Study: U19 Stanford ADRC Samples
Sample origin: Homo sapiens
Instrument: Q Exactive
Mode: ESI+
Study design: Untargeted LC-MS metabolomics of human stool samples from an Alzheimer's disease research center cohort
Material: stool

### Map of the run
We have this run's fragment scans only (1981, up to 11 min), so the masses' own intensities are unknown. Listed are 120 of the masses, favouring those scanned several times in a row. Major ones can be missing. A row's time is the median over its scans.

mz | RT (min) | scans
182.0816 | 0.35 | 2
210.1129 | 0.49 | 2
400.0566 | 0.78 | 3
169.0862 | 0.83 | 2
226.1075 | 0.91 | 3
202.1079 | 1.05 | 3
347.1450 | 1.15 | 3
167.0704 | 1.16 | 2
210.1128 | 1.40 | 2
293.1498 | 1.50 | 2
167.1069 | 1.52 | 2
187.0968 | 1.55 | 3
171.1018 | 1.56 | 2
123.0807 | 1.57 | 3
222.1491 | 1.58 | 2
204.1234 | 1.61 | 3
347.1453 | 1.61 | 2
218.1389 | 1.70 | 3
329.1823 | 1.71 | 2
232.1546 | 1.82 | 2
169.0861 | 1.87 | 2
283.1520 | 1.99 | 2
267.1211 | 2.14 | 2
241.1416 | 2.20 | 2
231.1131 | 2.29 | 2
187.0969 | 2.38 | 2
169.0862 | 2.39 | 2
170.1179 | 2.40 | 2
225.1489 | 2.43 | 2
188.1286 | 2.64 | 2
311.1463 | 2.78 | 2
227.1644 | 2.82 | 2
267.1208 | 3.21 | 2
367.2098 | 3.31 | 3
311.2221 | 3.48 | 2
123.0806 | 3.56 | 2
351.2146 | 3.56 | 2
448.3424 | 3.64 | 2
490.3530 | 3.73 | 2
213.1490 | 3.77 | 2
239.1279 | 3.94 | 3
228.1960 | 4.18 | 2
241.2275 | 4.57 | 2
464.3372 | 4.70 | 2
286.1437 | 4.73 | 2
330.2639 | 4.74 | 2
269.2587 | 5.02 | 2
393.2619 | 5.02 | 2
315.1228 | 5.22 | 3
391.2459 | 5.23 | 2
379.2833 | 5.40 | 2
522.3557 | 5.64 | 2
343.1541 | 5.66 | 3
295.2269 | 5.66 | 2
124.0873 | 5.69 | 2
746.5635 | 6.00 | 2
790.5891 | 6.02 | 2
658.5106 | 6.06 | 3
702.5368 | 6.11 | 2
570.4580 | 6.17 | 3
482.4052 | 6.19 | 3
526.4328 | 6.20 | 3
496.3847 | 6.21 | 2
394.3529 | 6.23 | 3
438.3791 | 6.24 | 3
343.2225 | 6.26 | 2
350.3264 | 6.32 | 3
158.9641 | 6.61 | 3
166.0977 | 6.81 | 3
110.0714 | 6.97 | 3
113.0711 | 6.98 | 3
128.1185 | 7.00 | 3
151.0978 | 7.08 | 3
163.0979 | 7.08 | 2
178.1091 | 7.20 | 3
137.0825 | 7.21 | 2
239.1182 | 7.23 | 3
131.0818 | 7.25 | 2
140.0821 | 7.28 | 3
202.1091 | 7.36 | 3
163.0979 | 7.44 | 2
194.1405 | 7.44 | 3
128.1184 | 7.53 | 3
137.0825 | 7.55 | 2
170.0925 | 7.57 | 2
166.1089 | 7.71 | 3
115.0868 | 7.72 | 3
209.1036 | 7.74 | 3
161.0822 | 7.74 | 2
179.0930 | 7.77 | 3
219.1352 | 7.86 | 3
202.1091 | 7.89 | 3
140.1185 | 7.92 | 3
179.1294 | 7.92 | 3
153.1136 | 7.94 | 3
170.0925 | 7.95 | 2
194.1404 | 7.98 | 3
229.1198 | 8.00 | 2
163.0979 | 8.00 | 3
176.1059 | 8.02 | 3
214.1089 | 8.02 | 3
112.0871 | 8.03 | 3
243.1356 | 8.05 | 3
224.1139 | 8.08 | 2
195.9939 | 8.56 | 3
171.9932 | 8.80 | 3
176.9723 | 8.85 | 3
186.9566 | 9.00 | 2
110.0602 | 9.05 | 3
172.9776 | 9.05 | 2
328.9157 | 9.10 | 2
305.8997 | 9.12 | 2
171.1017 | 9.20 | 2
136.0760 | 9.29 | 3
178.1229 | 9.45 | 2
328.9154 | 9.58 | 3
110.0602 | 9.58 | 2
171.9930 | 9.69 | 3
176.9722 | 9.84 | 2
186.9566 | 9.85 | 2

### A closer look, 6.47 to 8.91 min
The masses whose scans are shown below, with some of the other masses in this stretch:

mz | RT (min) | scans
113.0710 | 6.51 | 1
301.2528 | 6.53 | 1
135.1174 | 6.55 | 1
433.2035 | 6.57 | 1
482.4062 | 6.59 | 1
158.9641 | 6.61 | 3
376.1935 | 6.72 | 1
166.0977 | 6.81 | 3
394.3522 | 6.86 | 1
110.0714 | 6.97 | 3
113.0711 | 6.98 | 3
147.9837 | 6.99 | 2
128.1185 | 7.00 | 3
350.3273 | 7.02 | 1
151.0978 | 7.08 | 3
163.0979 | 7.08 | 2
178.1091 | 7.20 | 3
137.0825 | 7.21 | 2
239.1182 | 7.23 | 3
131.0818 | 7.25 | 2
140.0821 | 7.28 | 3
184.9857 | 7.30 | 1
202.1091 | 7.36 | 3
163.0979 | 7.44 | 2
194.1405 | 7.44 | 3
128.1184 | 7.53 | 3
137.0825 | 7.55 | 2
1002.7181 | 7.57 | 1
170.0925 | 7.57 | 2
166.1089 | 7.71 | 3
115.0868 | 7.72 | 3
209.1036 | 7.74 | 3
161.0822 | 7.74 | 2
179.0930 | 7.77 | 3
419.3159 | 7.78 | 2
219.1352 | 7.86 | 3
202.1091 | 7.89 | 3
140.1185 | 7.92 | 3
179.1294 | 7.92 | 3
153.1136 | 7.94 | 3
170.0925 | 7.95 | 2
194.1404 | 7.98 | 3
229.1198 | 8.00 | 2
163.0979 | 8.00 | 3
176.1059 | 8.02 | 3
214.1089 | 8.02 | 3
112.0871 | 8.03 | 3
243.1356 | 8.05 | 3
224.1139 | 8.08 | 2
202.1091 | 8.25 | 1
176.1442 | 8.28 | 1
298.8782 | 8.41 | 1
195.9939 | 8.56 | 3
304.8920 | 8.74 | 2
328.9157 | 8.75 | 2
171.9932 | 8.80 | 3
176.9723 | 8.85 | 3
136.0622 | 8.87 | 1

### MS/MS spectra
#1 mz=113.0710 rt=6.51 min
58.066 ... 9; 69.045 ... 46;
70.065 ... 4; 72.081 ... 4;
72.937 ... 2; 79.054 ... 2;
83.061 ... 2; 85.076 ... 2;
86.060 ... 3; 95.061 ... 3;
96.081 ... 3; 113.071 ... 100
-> Ion C5H9N2O+, likely [M+H]+ of C5H8N2O; structure open.
Possible structures for C5H8N2O [M+H]+ (probability):
morpholine-4-carbonitrile, N#CN1CCOCC1 (0.46)
OCCn1ccnc1 (0.08)
2,3,7,7a-tetrahydroimidazo[5,1-b][1,3]oxazole, C1=NCC2OCCN12 (0.03)
none of these (0.43)
Assigned peaks:
58.066 = C3H8N+ loss of C2HNO
69.045 = C3H5N2+ loss of C2H4O
70.065 = C4H8N+ loss of HNCO
83.061 = C4H7N2+ loss of CH2O
85.076 = C4H9N2+ loss of CO
86.060 = C4H8NO+ loss of HCN
95.061 = C5H7N2+ loss of H2O
113.071 = C5H9N2O+ precursor

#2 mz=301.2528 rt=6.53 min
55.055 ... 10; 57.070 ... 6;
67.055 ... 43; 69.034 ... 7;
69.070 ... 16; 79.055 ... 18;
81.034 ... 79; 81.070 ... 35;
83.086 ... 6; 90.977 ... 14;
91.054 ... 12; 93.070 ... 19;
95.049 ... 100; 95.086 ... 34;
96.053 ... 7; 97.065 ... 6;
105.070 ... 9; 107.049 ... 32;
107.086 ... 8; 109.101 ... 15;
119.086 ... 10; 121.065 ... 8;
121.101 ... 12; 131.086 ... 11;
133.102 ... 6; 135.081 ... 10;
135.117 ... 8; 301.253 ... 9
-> The ion is C21H33O+.
Assigned peaks:
55.055 = C4H7+
57.070 = C4H9+
67.055 = C5H7+
69.034 = C4H5O+
69.070 = C5H9+
79.055 = C6H7+
81.034 = C5H5O+
81.070 = C6H9+
83.086 = C6H11+
91.054 = C7H7+
93.070 = C7H9+
95.049 = C6H7O+
95.086 = C7H11+
97.065 = C6H9O+
105.070 = C8H9+
107.049 = C7H7O+
107.086 = C8H11+
109.101 = C8H13+
119.086 = C9H11+
121.065 = C8H9O+
121.101 = C9H13+
131.086 = C10H11+
133.102 = C10H13+
135.081 = C9H11O+
135.117 = C10H15+
301.253 = C21H33O+ precursor

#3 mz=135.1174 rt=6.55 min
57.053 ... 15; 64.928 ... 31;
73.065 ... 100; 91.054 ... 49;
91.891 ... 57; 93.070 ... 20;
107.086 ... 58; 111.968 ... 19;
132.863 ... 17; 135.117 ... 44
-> The ion is C10H15+. May be an in-source fragment.

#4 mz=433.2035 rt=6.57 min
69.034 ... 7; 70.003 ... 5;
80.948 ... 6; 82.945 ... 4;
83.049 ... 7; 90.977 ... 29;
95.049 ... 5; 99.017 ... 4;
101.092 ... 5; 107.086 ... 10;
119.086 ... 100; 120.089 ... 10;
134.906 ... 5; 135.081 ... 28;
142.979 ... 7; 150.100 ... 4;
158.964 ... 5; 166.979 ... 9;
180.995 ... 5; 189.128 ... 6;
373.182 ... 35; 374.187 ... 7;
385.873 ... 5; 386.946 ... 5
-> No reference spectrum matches. No confident formula. Losses from the precursor: C2H4O2 to 373.182. By mass alone: 135.081 C9H11O+, 119.086 C9H11+, 107.086 C8H11+, 95.049 C6H7O+, 83.049 C5H7O+, 69.034 C4H5O+.

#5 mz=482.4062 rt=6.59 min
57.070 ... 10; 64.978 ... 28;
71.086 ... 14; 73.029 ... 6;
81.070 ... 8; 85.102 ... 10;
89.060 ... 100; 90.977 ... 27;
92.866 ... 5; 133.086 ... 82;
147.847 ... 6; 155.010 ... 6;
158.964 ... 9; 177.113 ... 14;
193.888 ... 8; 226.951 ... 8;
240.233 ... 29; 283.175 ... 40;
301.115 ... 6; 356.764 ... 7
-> The ion is C25H56NO7+. Likely class: Organooxygen compounds.
Assigned peaks:
57.070 = C4H9+
71.086 = C5H11+
73.029 = C3H5O2+
81.070 = C6H9+
85.102 = C6H13+
240.233 = C15H30NO+
283.175 = C12H27O7+

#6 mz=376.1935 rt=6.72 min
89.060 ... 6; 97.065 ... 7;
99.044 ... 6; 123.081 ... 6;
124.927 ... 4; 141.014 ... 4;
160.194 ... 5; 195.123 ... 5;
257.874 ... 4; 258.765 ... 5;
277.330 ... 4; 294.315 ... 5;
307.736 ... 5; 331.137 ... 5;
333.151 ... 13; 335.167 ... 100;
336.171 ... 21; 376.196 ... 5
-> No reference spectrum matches. No confident formula. By mass alone: 123.081 C8H11O+, 99.044 C5H7O2+, 97.065 C6H9O+, 89.060 C4H9O2+.

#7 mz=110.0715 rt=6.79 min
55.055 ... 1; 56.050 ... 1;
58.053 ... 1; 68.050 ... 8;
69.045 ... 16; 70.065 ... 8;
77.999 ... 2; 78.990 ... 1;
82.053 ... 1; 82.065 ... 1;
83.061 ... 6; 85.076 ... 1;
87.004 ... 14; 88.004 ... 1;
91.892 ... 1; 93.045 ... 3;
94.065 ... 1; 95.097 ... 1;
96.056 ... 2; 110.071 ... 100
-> The ion is C5H8N3+.
Assigned peaks:
55.055 = C4H7+ loss of CHN3
56.050 = C3H6N+ loss of C2H2N2
68.050 = C4H6N+ loss of CH2N2
69.045 = C3H5N2+ loss of C2H3N
70.065 = C4H8N+ loss of CN2
83.061 = C4H7N2+ loss of HCN
93.045 = C5H5N2+ loss of NH3
96.056 = C4H6N3+ loss of CH2
110.071 = C5H8N3+ precursor

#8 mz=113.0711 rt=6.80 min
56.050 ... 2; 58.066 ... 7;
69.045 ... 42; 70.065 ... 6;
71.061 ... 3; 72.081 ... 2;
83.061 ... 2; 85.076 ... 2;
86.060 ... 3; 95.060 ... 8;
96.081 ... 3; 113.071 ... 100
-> Ion C5H9N2O+, likely [M+H]+ of C5H8N2O; structure open.
Possible structures for C5H8N2O [M+H]+ (probability):
OCCn1ccnc1 (0.25)
none of these (0.75)
Assigned peaks:
56.050 = C3H6N+ loss of C2H3NO
58.066 = C3H8N+ loss of C2HNO
69.045 = C3H5N2+ loss of C2H4O
70.065 = C4H8N+ loss of HNCO
71.061 = C3H7N2+ loss of C2H2O
83.061 = C4H7N2+ loss of CH2O
85.076 = C4H9N2+ loss of CO
86.060 = C4H8NO+ loss of HCN
95.060 = C5H7N2+ loss of H2O
113.071 = C5H9N2O+ precursor

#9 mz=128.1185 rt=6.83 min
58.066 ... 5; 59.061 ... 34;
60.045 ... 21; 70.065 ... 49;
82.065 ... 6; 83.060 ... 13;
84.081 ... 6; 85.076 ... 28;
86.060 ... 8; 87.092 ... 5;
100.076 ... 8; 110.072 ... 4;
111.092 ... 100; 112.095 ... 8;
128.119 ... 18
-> The ion is C6H14N3+.
Possible structures for C6H13N3 [M+H]+ (probability):
2-(2-methyl-4,5-dihydroimidazol-1-yl)ethanamine, CC1=NCCN1CCN (0.10)
none of these (0.90)
Assigned peaks:
58.066 = C3H8N+ loss of C3H6N2
59.061 = C2H7N2+ loss of C4H7N
70.065 = C4H8N+ loss of C2H6N2
82.065 = C5H8N+ loss of CH6N2
83.060 = C4H7N2+ loss of C2H7N
84.081 = C5H10N+ loss of CH4N2
85.076 = C4H9N2+ loss of C2H5N
87.092 = C4H11N2+ loss of C2H3N
111.092 = C6H11N2+ loss of NH3
128.119 = C6H14N3+ precursor

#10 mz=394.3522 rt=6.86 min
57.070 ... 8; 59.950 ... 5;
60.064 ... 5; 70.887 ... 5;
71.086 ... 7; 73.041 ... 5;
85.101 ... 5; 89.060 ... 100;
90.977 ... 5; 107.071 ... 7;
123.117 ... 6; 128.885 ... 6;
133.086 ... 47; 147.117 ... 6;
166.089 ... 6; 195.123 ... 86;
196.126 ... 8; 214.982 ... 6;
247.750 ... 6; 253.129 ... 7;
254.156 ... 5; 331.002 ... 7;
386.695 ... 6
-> Ion C21H48NO5+, likely [M+NH4]+ of C21H44O5; structure open. Likely class: Organooxygen compounds.
Possible structures for C21H44O5 [M+NH4]+ (probability):
2-[2-[2-(2-tridecoxyethoxy)ethoxy]ethoxy]ethanol, CCCCCCCCCCCCCOCCOCCOCCOCCO (0.13)
2-[2-[2-(2-tridecan-7-yloxyethoxy)ethoxy]ethoxy]ethanol, CCCCCCC(CCCCCC)OCCOCCOCCOCCO (0.06)
CCCCCCCCCCCC(C)OCCOCCOCCOCCO (in silico) (0.04)
none of these (0.77)
Assigned peaks:
57.070 = C4H9+
71.086 = C5H11+
85.101 = C6H13+
107.071 = C4H11O3+
123.117 = C9H15+
147.117 = C11H15+
195.123 = C8H19O5+

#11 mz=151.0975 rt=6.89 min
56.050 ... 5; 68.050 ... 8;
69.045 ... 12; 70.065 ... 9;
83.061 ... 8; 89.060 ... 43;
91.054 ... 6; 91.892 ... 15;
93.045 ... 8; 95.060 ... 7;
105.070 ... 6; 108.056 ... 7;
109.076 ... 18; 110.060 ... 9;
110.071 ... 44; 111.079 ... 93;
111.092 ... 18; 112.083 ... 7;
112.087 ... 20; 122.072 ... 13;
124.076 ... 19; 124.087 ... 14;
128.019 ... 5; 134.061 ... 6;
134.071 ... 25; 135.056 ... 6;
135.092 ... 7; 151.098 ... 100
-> The ion is C7H11N4+.
Assigned peaks:
56.050 = C3H6N+ loss of C4H5N3
68.050 = C4H6N+ loss of C3H5N3
69.045 = C3H5N2+ loss of C4H6N2
70.065 = C4H8N+ loss of C3H3N3
83.061 = C4H7N2+ loss of C3H4N2
93.045 = C5H5N2+ loss of C2H6N2
95.060 = C5H7N2+ loss of C2H4N2
108.056 = C5H6N3+ loss of C2H5N
109.076 = C6H9N2+ loss of CH2N2
110.071 = C5H8N3+ loss of C2H3N
111.092 = C6H11N2+ loss of CN2
112.087 = C5H10N3+ loss of C2HN
122.072 = C6H8N3+ loss of CH3N
124.087 = C6H10N3+ loss of HCN
134.071 = C7H8N3+ loss of NH3
151.098 = C7H11N4+ precursor

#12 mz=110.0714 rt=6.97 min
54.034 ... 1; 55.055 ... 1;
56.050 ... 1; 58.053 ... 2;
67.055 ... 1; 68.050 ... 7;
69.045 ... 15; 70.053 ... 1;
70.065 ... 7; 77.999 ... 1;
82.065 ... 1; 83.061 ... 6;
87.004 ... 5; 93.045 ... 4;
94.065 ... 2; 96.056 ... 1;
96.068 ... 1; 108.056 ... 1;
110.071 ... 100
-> The ion is C5H8N3+.
Assigned peaks:
54.034 = C3H4N+ loss of C2H4N2
55.055 = C4H7+ loss of CHN3
56.050 = C3H6N+ loss of C2H2N2
68.050 = C4H6N+ loss of CH2N2
69.045 = C3H5N2+ loss of C2H3N
70.065 = C4H8N+ loss of CN2
83.061 = C4H7N2+ loss of HCN
93.045 = C5H5N2+ loss of NH3
96.056 = C4H6N3+ loss of CH2
110.071 = C5H8N3+ precursor

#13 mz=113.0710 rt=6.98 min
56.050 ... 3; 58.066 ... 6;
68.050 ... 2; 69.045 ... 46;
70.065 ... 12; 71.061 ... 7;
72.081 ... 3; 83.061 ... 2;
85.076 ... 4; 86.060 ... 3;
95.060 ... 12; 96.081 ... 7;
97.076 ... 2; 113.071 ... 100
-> Ion C5H9N2O+, likely [M+H]+ of C5H8N2O; structure open.
Possible structures for C5H8N2O [M+H]+ (probability):
OCCn1ccnc1 (0.25)
none of these (0.75)
Assigned peaks:
56.050 = C3H6N+ loss of C2H3NO
58.066 = C3H8N+ loss of C2HNO
68.050 = C4H6N+ loss of CH3NO
69.045 = C3H5N2+ loss of C2H4O
70.065 = C4H8N+ loss of HNCO
71.061 = C3H7N2+ loss of C2H2O
83.061 = C4H7N2+ loss of CH2O
85.076 = C4H9N2+ loss of CO
86.060 = C4H8NO+ loss of HCN
95.060 = C5H7N2+ loss of H2O
113.071 = C5H9N2O+ precursor

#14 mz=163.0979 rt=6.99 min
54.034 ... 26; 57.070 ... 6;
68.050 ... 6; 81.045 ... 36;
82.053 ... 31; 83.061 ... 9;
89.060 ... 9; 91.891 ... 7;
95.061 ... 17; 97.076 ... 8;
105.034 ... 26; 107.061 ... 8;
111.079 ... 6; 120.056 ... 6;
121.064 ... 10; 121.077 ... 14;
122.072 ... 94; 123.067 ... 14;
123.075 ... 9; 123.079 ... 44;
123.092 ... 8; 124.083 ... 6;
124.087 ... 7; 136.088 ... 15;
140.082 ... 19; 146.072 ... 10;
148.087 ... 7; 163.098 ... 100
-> The ion is C8H11N4+.
Assigned peaks:
54.034 = C3H4N+
57.070 = C4H9+
68.050 = C4H6N+ loss of C4H5N3
81.045 = C4H5N2+ loss of C4H6N2
83.061 = C4H7N2+ loss of C4H4N2
95.061 = C5H7N2+ loss of C3H4N2
97.076 = C5H9N2+ loss of C3H2N2
107.061 = C6H7N2+ loss of C2H4N2
120.056 = C6H6N3+ loss of C2H5N
121.064 = C6H7N3+•
121.077 = C7H9N2+ loss of CH2N2
122.072 = C6H8N3+ loss of C2H3N
123.067 = C5H7N4+ loss of C3H4
123.079 = C6H9N3+•
123.092 = C7H11N2+ loss of CN2
124.087 = C6H10N3+ loss of C2HN
136.088 = C7H10N3+ loss of HCN
146.072 = C8H8N3+ loss of NH3
163.098 = C8H11N4+ precursor

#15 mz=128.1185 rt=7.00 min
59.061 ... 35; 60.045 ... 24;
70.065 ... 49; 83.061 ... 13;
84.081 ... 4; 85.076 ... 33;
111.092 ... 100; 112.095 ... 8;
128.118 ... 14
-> The ion is C6H14N3+.
Possible structures for C6H13N3 [M+H]+ (probability):
2-(2-methyl-4,5-dihydroimidazol-1-yl)ethanamine, CC1=NCCN1CCN (0.10)
none of these (0.90)
Assigned peaks:
59.061 = C2H7N2+ loss of C4H7N
70.065 = C4H8N+ loss of C2H6N2
83.061 = C4H7N2+ loss of C2H7N
84.081 = C5H10N+ loss of CH4N2
85.076 = C4H9N2+ loss of C2H5N
111.092 = C6H11N2+ loss of NH3
128.118 = C6H14N3+ precursor

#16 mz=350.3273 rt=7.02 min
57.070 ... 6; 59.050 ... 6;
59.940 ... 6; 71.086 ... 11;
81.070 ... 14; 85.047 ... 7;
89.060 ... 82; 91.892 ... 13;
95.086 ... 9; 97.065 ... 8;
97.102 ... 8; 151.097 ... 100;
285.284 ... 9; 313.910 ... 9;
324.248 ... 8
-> Tentatively 2-[2-(2-tridecoxyethoxy)ethoxy]ethanol, CCCCCCCCCCCCCOCCOCCOCCO or a related isomer (C19H40O4, [M+NH4]+). Likely class: Organooxygen compounds.
Assigned peaks:
57.070 = C4H9+
59.050 = C3H7O+
71.086 = C5H11+
81.070 = C6H9+
95.086 = C7H11+
97.065 = C6H9O+
97.102 = C7H13+
151.097 = C6H15O4+

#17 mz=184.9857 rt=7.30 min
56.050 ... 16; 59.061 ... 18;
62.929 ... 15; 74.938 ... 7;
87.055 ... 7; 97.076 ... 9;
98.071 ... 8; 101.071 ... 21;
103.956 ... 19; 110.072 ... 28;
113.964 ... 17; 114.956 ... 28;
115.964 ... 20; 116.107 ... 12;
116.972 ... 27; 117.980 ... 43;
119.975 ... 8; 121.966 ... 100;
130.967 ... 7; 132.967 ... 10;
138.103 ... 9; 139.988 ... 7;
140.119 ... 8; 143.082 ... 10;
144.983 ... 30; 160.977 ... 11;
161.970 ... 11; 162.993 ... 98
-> Likely inorganic or metal-containing ion.

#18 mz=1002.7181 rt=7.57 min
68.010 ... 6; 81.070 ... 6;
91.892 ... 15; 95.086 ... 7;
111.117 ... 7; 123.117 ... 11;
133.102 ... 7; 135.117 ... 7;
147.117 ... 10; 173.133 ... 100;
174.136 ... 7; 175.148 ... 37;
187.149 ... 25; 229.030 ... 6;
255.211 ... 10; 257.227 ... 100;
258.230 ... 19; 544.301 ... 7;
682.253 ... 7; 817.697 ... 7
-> Best ion formula, uncertain: C65H96NO7+.
Assigned peaks:
81.070 = C6H9+
95.086 = C7H11+
111.117 = C8H15+
123.117 = C9H15+
133.102 = C10H13+
135.117 = C10H15+
147.117 = C11H15+
173.133 = C13H17+
175.148 = C13H19+
187.149 = C14H19+
255.211 = C19H27+
257.227 = C19H29+

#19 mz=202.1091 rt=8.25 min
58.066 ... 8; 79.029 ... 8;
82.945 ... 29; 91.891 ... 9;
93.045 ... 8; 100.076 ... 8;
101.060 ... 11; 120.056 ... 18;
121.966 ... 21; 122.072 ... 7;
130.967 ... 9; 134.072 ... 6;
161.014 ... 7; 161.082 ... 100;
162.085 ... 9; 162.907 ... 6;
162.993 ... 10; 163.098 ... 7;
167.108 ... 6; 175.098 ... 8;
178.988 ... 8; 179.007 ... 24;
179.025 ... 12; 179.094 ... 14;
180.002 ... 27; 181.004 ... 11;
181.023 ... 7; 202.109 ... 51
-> Best ion formula, uncertain: C10H12N5+.

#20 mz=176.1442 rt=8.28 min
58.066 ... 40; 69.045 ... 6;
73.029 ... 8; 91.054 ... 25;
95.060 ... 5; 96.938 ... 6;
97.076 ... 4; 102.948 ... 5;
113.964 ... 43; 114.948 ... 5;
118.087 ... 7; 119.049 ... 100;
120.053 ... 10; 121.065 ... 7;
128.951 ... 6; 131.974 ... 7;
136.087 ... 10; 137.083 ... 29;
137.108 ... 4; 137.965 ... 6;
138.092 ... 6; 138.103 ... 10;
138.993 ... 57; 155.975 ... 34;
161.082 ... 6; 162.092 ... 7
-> Best ion formula, uncertain: C12H18N+. This ion alone may not settle the call. Much of the strong signal is not assigned to this ion.

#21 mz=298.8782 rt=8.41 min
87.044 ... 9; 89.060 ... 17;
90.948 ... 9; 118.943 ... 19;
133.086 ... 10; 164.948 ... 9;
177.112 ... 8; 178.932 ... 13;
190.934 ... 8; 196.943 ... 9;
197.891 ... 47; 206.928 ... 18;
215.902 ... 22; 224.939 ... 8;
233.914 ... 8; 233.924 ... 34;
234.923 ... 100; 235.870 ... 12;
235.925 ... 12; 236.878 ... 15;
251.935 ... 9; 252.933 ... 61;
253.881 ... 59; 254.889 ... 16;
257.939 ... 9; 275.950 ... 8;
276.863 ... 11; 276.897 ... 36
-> Likely inorganic or metal-containing ion.

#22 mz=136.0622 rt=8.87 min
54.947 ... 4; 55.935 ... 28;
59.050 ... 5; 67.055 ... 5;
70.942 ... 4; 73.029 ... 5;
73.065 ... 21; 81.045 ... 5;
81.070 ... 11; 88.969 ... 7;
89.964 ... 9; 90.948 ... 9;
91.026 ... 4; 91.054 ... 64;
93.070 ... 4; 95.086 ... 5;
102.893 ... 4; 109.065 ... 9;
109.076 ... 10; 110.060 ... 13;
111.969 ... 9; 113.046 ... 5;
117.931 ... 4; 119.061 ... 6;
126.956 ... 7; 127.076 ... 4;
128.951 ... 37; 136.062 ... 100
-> Best ion formula, uncertain: C5H6N5+. The call may need more than this one scan.

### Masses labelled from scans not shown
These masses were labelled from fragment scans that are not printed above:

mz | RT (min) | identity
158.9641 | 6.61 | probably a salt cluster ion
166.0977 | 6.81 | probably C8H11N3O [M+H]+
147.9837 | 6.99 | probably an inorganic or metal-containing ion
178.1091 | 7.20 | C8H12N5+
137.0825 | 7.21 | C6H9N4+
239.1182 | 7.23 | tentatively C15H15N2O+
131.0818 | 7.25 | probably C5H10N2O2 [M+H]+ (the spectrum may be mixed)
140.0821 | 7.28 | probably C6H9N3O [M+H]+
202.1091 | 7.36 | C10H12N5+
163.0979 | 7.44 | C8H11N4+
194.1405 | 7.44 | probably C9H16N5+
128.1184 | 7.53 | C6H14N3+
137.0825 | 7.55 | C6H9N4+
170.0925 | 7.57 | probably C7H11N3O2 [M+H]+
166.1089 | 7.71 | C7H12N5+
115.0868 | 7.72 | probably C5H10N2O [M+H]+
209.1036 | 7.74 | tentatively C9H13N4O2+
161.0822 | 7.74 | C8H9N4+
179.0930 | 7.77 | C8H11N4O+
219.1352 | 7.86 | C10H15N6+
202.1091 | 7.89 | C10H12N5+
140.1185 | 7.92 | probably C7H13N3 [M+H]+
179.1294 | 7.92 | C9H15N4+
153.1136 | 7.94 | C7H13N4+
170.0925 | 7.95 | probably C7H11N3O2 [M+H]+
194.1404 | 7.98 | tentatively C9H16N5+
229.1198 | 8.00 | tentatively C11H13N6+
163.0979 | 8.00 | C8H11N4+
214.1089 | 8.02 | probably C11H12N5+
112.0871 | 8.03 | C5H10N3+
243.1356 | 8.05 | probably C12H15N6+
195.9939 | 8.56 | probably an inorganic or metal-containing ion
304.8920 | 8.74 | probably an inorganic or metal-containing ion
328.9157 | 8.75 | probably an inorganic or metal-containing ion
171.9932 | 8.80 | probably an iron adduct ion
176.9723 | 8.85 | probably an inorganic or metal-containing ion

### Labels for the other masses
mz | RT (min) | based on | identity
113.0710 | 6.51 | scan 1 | probably C5H8N2O [M+H]+
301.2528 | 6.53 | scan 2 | C21H33O+
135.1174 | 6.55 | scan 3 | probably C10H15+
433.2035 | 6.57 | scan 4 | unlabelled
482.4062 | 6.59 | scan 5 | C25H56NO7+, in a PEG-type series, so probably a contaminant
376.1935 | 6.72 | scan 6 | unlabelled
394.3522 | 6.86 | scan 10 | probably C21H44O5 [M+NH4]+, in a PEG-type series, so probably a contaminant
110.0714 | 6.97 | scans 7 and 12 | C5H8N3+
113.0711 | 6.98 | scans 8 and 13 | probably C5H8N2O [M+H]+
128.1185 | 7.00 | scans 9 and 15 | C6H14N3+
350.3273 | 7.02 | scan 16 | tentatively 2-[2-(2-tridecoxyethoxy)ethoxy]ethanol or an isomer, C19H40O4 [M+NH4]+, usually a lab contaminant
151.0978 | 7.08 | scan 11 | C7H11N4+
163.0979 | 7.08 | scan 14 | C8H11N4+
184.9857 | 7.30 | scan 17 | probably an inorganic or metal-containing ion
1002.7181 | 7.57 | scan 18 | tentatively C65H96NO7+
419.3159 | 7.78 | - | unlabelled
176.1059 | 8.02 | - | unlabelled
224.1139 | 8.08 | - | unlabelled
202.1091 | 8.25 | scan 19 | tentatively C10H12N5+
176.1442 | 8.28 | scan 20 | tentatively C12H18N+ (the spectrum may be mixed)
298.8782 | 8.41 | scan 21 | probably an inorganic or metal-containing ion
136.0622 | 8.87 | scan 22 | tentatively C5H6N5+